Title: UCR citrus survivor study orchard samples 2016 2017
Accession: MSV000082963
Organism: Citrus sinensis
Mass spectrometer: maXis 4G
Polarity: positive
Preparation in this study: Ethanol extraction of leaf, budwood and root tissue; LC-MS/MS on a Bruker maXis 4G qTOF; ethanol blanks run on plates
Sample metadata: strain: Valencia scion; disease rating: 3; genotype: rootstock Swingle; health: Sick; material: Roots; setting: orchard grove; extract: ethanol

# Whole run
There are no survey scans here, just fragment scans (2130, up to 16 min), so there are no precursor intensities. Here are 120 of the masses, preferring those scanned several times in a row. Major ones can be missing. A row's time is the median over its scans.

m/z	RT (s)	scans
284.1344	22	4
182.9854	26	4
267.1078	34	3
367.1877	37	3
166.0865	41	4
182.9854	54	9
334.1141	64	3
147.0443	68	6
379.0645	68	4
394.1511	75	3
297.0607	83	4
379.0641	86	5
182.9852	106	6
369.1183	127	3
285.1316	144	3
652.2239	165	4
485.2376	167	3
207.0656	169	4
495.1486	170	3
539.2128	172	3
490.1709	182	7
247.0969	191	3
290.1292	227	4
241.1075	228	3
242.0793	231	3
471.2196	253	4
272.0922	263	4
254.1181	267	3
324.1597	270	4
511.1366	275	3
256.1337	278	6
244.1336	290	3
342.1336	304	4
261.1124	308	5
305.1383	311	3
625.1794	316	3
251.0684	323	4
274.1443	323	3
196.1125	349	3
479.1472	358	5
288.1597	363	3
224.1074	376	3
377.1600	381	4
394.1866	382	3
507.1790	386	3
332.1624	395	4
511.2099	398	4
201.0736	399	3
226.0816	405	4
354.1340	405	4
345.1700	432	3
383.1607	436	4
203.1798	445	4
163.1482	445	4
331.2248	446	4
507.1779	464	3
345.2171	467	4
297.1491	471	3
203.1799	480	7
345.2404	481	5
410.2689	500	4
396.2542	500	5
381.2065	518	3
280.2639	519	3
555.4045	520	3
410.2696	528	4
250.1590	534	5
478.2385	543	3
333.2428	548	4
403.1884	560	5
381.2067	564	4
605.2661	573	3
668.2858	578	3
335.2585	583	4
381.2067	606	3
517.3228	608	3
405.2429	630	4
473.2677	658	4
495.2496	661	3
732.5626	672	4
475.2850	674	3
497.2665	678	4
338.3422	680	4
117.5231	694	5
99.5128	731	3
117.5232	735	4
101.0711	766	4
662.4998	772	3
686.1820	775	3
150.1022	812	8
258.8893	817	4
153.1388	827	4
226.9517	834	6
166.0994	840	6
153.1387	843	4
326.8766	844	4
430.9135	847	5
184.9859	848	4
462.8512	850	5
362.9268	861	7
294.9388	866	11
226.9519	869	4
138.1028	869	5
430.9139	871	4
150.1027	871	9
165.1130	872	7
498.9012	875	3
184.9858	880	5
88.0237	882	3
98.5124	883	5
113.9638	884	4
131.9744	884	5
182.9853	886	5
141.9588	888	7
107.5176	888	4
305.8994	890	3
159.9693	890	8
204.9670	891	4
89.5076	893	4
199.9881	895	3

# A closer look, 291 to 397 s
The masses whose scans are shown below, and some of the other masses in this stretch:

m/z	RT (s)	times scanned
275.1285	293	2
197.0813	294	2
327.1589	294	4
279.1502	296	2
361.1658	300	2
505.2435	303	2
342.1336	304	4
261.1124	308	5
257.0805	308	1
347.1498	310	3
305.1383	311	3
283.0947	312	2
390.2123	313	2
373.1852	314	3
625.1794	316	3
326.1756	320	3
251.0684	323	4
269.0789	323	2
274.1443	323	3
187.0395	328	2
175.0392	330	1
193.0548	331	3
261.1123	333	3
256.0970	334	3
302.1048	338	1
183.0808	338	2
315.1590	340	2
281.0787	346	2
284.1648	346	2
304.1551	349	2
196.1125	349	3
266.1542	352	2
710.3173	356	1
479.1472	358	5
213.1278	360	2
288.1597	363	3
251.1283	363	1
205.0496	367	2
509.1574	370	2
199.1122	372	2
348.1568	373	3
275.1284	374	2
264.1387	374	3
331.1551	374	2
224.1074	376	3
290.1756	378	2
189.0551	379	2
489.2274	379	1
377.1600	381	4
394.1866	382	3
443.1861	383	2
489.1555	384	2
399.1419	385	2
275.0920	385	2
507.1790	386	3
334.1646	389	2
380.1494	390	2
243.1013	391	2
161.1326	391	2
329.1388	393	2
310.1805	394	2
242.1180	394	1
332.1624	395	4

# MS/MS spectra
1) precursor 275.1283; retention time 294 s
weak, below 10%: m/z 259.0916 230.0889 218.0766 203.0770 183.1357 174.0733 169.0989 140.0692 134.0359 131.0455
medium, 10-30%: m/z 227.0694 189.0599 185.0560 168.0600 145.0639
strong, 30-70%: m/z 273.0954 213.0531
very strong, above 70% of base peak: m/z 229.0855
Tentative composition C16H19O4+.
Structure candidates for C16H18O4 [M+H]+, most likely first:
  COc1ccc(-c2ccc(OC)cc2OC)c(OC)c1: 0.14
  1-(2,6-dimethoxyphenyl)-2,4-dimethoxybenzene, COc1ccc(-c2c(OC)cccc2OC)c(OC)c1: 0.04
  none of these: 0.82
Assigned peaks:
  229.0855: C14H13O3+ (C2H6O lost)
  227.0694: C14H11O3+
  213.0531: C13H9O3+
  145.0639: C10H9O+

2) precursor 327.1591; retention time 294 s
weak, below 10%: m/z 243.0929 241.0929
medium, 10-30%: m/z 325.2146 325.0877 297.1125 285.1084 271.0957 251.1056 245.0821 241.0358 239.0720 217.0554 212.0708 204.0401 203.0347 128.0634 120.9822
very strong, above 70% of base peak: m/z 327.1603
Ion C20H23O4+, likely [M+H]+ of C20H22O4; structure open.

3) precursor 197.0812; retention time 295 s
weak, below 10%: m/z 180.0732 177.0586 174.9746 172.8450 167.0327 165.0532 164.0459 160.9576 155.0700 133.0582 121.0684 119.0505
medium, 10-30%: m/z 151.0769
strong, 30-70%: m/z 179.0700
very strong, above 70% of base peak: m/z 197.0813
[M+H]+ of C10H12O4; best candidate, uncertain: Xanthoxylin, COc1cc(O)c(C(C)=O)c(OC)c1. Likely class: Organooxygen compounds.
Structure candidates for C10H12O4 [M+H]+, most likely first:
  Xanthoxylin, COc1cc(O)c(C(C)=O)c(OC)c1: 0.63
  Ebracteolata cpd B, COc1cc(O)c(C)c(O)c1C(C)=O: 0.05
  COc1cc(O)c(C(C)=O)c(O)c1C: 0.05
  2',6'-Dimethoxy-4'-hydroxyacetophenone, COc1cc(O)cc(OC)c1C(C)=O: 0.03
  none of these: 0.24
Assigned peaks:
  197.0813: C10H13O4+ (precursor)
  179.0700: C10H11O3+ (H2O lost)
  167.0327: C8H7O4+ (C2H6 lost)
  155.0700: C8H11O3+ (C2H2O lost)
  151.0769: C9H11O2+ (CH2O2 lost)
  119.0505: C8H7O+ (C2H6O3 lost)

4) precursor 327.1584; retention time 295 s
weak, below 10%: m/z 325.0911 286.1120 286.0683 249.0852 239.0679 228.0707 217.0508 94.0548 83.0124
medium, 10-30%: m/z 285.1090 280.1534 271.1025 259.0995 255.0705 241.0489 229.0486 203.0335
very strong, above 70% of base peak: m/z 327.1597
Ion C20H23O4+, likely [M+H]+ of C20H22O4; structure open.

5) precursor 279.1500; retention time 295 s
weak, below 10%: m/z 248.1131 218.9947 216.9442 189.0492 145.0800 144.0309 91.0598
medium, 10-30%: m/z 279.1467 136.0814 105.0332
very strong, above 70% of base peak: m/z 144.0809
Ion C18H19N2O+, likely [M+H]+ of C18H18N2O; structure open. A better scan would help confirm this.
Structure candidates for C18H18N2O [M+H]+, most likely first:
  N-[2-(1H-indol-3-yl)ethyl]-2-phenylacetamide, O=C(Cc1ccccc1)NCCc1c[nH]c2ccccc12: 0.15
  none of these: 0.85
Assigned peaks:
  279.1467: C18H19N2O+ (precursor)
  144.0809: C10H10N+
  105.0332: C7H5O+

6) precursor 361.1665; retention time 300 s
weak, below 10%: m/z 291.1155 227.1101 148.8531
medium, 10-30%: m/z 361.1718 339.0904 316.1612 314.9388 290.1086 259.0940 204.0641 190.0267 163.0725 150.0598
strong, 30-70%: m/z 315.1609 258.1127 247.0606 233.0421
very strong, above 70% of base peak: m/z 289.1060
Ion formula C20H25O6+; adduct and structure open. A better scan would help confirm this.
Assigned peaks:
  315.1609: C19H23O4+ (CH2O2 lost)
  289.1060: C16H17O5+ (C4H8O lost)
  247.0606: C13H11O5+

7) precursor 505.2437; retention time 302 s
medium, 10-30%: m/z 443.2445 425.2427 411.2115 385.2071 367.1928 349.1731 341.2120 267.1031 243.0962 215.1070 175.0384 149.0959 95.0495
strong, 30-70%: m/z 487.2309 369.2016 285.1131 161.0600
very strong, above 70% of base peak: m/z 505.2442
Tentative composition C27H37O9+. A better scan would help confirm this.
Assigned peaks:
  505.2442: C27H37O9+ (precursor)
  487.2309: C27H35O8+ (H2O lost)
  443.2445: C26H35O6+ (CH2O3 lost)
  367.1928: C23H27O4+
  341.2120: C22H29O3+
  285.1131: C17H17O4+
  267.1031: C17H15O3+
  215.1070: C14H15O2+
  175.0384: C10H7O3+
  161.0600: C10H9O2+
  149.0959: C10H13O+
  95.0495: C6H7O+

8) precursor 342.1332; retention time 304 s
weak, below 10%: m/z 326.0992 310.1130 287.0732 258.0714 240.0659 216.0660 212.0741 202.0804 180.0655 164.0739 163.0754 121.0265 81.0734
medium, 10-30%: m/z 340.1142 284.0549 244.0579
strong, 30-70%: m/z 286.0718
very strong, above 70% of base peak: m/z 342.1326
Tentative composition C19H20NO5+.
Assigned peaks:
  342.1326: C19H20NO5+ (precursor)
  286.0718: C15H12NO5+ (C4H8 lost)
  284.0549: C15H10NO5+ (C4H10 lost)
  240.0659: C14H10NO3+
  216.0660: C12H10NO3+
  180.0655: C9H10NO3+
  163.0754: C10H11O2+

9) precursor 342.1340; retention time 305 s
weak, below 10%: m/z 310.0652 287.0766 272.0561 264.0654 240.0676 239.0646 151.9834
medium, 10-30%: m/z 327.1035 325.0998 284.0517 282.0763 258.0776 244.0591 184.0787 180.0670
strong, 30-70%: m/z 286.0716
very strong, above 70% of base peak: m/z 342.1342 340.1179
Tentative composition C19H20NO5+.

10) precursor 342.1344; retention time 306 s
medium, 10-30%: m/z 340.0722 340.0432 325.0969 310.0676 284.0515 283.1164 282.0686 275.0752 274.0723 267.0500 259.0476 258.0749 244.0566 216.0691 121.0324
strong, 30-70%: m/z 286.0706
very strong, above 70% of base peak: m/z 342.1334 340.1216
Tentative composition C19H20NO5+. Some main peaks are unassigned, so the spectrum may be mixed.

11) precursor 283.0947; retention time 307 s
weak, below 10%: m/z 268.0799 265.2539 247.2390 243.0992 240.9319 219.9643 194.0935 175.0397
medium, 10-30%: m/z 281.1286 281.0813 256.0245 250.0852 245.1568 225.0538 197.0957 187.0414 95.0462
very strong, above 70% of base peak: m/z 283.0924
Ion formula C15H16NaO4+; adduct and structure open. Another ion of the same compound would help confirm this.

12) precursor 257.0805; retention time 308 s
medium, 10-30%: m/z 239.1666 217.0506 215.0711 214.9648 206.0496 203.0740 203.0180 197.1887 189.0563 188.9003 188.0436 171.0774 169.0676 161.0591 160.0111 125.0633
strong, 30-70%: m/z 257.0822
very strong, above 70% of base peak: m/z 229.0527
Tentative composition C15H13O4+. A better scan would help confirm this. Some main peaks are unassigned, so the spectrum may be mixed.

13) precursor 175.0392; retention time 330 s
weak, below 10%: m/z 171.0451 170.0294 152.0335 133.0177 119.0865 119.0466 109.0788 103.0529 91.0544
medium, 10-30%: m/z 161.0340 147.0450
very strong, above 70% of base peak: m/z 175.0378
Ion C10H7O3+, likely [M+H]+ of C10H6O3; structure open.

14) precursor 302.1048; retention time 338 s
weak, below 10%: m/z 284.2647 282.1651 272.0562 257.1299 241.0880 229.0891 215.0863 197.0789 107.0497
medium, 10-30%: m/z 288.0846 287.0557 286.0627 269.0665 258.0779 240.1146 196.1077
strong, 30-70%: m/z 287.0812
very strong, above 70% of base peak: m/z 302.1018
Tentative composition C16H16NO5+. A better scan would help confirm this.

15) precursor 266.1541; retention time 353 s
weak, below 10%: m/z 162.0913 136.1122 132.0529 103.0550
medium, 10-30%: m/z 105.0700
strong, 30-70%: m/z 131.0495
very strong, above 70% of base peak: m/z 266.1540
Ion formula C18H20NO+; adduct and structure open. Likely class: Cinnamic acids and derivatives.
Assigned peaks:
  266.1540: C18H20NO+ (precursor)
  162.0913: C10H12NO+
  136.1122: C9H14N+
  131.0495: C9H7O+
  105.0700: C8H9+
  103.0550: C8H7+

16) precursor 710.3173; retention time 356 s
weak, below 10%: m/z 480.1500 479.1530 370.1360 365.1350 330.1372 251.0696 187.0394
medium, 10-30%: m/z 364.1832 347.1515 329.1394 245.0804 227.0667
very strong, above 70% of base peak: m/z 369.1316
Ion C38H48NO12+, likely [2M+NH4]+ of C19H22O6; structure open. Likely class: Coumarins and derivatives. Another ion of the same compound would help confirm this.
Assigned peaks:
  480.1500: C22H26NO11+
  479.1530: C23H27O11+
  369.1316: C21H21O6+
  365.1350: C29H17+
  347.1515: C19H23O6+
  329.1394: C19H21O5+
  251.0696: C16H11O3+
  245.0804: C14H13O4+
  187.0394: C11H7O3+

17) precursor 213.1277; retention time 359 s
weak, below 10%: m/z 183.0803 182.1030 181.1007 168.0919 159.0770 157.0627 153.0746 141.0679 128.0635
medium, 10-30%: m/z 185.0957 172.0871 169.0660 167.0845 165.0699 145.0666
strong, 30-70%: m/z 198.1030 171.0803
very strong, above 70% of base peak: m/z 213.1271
Ion formula C15H17O+; adduct and structure open.
Assigned peaks:
  213.1271: C15H17O+ (precursor)
  185.0957: C13H13O+ (C2H4 lost)
  183.0803: C13H11O+ (C2H6 lost)
  181.1007: C14H13+ (CH4O lost)
  171.0803: C12H11O+ (C3H6 lost)
  169.0660: C12H9O+ (C3H8 lost)
  167.0845: C13H11+ (C2H6O lost)
  165.0699: C13H9+

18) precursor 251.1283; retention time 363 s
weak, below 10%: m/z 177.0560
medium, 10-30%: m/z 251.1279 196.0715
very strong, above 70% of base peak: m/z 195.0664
Ion C14H19O4+, likely [M+H]+ of C14H18O4; structure open.
Assigned peaks:
  251.1279: C14H19O4+ (precursor)
  195.0664: C10H11O4+ (C4H8 lost)
  177.0560: C10H9O3+ (C4H10O lost)

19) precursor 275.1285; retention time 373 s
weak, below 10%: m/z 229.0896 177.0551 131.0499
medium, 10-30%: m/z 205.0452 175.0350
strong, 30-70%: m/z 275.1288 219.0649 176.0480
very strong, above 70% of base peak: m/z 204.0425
Tentative: O-Methylcedrelopsin (C16H18O4, [M+H]+), COc1cc2ccc(=O)oc2c(CC=C(C)C)c1OC, or a close isomer. Belongs to Coumarins and derivatives.
Assigned peaks:
  275.1288: C16H19O4+ (precursor)
  219.0649: C12H11O4+ (C4H8 lost)
  177.0551: C10H9O3+ (C6H10O lost)
  131.0499: C9H7O+

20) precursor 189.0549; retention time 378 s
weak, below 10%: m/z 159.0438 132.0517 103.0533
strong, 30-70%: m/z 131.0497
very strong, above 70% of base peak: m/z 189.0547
Ion formula C11H9O3+; adduct and structure open. Possibly formed in the source.
Assigned peaks:
  189.0547: C11H9O3+ (precursor)
  159.0438: C10H7O2+ (CH2O lost)
  131.0497: C9H7O+ (C2H2O2 lost)
  103.0533: C8H7+ (C3H2O3 lost)

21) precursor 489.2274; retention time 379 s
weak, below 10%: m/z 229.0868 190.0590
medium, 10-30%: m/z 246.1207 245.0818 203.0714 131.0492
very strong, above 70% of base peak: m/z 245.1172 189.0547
Ion formula C30H33O6+; adduct and structure open.
Assigned peaks:
  245.1172: C15H17O3+
  245.0818: C14H13O4+
  229.0868: C14H13O3+
  203.0714: C12H11O3+
  189.0547: C11H9O3+
  131.0492: C9H7O+

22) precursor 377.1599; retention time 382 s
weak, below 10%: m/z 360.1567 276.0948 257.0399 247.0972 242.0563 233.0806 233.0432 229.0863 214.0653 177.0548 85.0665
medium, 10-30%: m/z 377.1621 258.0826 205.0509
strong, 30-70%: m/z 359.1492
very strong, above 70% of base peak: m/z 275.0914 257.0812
Ion C20H25O7+, likely [M+H]+ of C20H24O7; structure open. Likely class: Coumarins and derivatives.
Assigned peaks:
  377.1621: C20H25O7+ (precursor)
  359.1492: C20H23O6+ (H2O lost)
  275.0914: C15H15O5+
  257.0812: C15H13O4+
  247.0972: C14H15O4+
  233.0806: C13H13O4+
  233.0432: C12H9O5+
  229.0863: C14H13O3+
  205.0509: C11H9O4+
  177.0548: C10H9O3+

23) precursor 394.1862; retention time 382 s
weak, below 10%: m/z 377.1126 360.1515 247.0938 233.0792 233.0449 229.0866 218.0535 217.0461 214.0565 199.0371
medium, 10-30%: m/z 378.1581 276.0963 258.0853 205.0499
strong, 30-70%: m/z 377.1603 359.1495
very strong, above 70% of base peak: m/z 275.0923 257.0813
Comes out with scan 22, and the two masses fit one molecule, C20H24O7, as [M+H]+ there and [M+NH4]+ here. The ion is then C20H28NO7+.
Structure candidates for C20H24O7 [M+NH4]+, most likely first:
  Grandmarin isovalerate, COc1cc2c(c3oc(=O)ccc13)C(O)C(OC(=O)CC(C)C)C(C)(C)O2: 0.06
  COc1ccc2ccc(=O)oc2c1C1OC1C(C)(O)COC(=O)CC(C)C: 0.04
  none of these: 0.90
Assigned peaks:
  378.1581: C19H24NO7+ (CH4 lost)
  377.1603: C20H25O7+ (NH3 lost)
  359.1495: C20H23O6+ (H2O + NH3 lost)
  275.0923: C15H15O5+
  233.0792: C13H13O4+
  233.0449: C12H9O5+
  229.0866: C14H13O3+
  205.0499: C11H9O4+

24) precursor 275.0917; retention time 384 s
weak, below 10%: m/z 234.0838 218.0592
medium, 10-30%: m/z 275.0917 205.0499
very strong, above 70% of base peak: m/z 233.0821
Ion formula C15H15O5+; adduct and structure open.
Assigned peaks:
  275.0917: C15H15O5+ (precursor)
  233.0821: C13H13O4+ (C2H2O lost)
  205.0499: C11H9O4+ (C4H6O lost)

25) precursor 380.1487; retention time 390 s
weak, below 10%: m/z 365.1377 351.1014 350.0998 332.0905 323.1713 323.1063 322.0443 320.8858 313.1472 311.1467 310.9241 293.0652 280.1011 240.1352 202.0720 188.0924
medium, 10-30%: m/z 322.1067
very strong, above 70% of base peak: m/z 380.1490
Tentative composition C22H22NO5+. A better scan would help confirm this.

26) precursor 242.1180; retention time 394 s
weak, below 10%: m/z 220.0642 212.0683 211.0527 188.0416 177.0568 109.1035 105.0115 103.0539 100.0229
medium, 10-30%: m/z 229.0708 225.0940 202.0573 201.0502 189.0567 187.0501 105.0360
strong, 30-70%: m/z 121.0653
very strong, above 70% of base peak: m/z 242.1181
Ion C15H16NO2+, likely [M+H]+ of C15H15NO2; structure open.

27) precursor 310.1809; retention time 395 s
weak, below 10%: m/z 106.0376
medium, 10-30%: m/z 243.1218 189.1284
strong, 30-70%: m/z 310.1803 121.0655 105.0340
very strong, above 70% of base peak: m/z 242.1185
Ion formula C20H24NO2+; adduct and structure open. Likely class: Benzene and substituted derivatives.
Assigned peaks:
  310.1803: C20H24NO2+ (precursor)
  242.1185: C15H16NO2+ (C5H8 lost)
  189.1284: C13H17O+
  121.0655: C8H9O+
  105.0340: C7H5O+

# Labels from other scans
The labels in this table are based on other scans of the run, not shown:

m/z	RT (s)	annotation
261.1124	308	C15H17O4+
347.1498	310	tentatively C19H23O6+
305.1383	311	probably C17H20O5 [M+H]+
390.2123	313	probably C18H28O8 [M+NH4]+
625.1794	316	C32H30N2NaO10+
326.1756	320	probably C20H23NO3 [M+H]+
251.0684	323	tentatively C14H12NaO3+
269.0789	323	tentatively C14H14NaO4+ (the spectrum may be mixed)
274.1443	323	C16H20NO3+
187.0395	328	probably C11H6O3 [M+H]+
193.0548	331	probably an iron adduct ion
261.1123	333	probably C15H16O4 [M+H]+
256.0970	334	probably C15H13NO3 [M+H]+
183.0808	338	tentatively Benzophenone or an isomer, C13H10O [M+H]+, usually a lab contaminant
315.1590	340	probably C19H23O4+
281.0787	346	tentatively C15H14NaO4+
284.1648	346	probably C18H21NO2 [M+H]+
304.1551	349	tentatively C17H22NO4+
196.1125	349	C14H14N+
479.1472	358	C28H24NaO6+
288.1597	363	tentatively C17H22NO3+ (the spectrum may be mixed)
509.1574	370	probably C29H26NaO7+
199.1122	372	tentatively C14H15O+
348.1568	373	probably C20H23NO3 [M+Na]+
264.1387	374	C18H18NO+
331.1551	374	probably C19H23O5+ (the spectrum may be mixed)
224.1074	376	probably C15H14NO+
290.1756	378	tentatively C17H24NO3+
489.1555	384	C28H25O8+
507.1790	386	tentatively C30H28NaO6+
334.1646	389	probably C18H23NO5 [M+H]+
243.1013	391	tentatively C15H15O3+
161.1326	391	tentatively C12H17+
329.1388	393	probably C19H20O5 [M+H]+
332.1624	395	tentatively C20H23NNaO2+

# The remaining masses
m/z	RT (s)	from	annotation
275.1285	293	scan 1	tentatively C16H19O4+
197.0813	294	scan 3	tentatively Xanthoxylin, C10H12O4 [M+H]+
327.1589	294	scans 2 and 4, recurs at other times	probably C20H22O4 [M+H]+ (perhaps background, or a peak's tail)
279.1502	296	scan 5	probably C18H18N2O [M+H]+
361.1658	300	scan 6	probably C20H25O6+
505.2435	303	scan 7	tentatively C27H37O9+
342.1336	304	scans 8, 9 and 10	tentatively C19H20NO5+
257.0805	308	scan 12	tentatively C15H13O4+ (the spectrum may be mixed)
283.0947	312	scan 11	probably C15H16NaO4+
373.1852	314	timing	probably [M+H]+ of the molecule that gives 390.2123 (C18H28O8)
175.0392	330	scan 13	probably C10H6O3 [M+H]+
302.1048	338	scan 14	tentatively C16H16NO5+
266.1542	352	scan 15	C18H20NO+
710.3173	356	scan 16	probably C19H22O6 [2M+NH4]+
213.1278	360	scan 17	C15H17O+
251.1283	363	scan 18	probably C14H18O4 [M+H]+
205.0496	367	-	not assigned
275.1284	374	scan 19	tentatively O-Methylcedrelopsin or an isomer, C16H18O4 [M+H]+
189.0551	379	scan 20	C11H9O3+
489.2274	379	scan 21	C30H33O6+
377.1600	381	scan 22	probably C20H24O7 [M+H]+
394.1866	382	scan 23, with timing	probably [M+NH4]+ of the molecule that gives 377.1600 (C20H24O7)
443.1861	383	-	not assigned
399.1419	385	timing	probably [M+Na]+ of the molecule that gives 377.1600 (C20H24O7)
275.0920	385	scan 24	C15H15O5+
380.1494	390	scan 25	tentatively C22H22NO5+
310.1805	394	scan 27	C20H24NO2+
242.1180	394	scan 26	probably C15H15NO2 [M+H]+

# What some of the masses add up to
- At 313 s, 2 masses probably come from one molecule, C18H28O8: 390.2123 [M+NH4]+ and 373.1852 [M+H]+.
- At 381 s, 3 masses probably come from one molecule, C20H24O7: 377.1600 [M+H]+, 399.1419 [M+Na]+ and 394.1866 [M+NH4]+.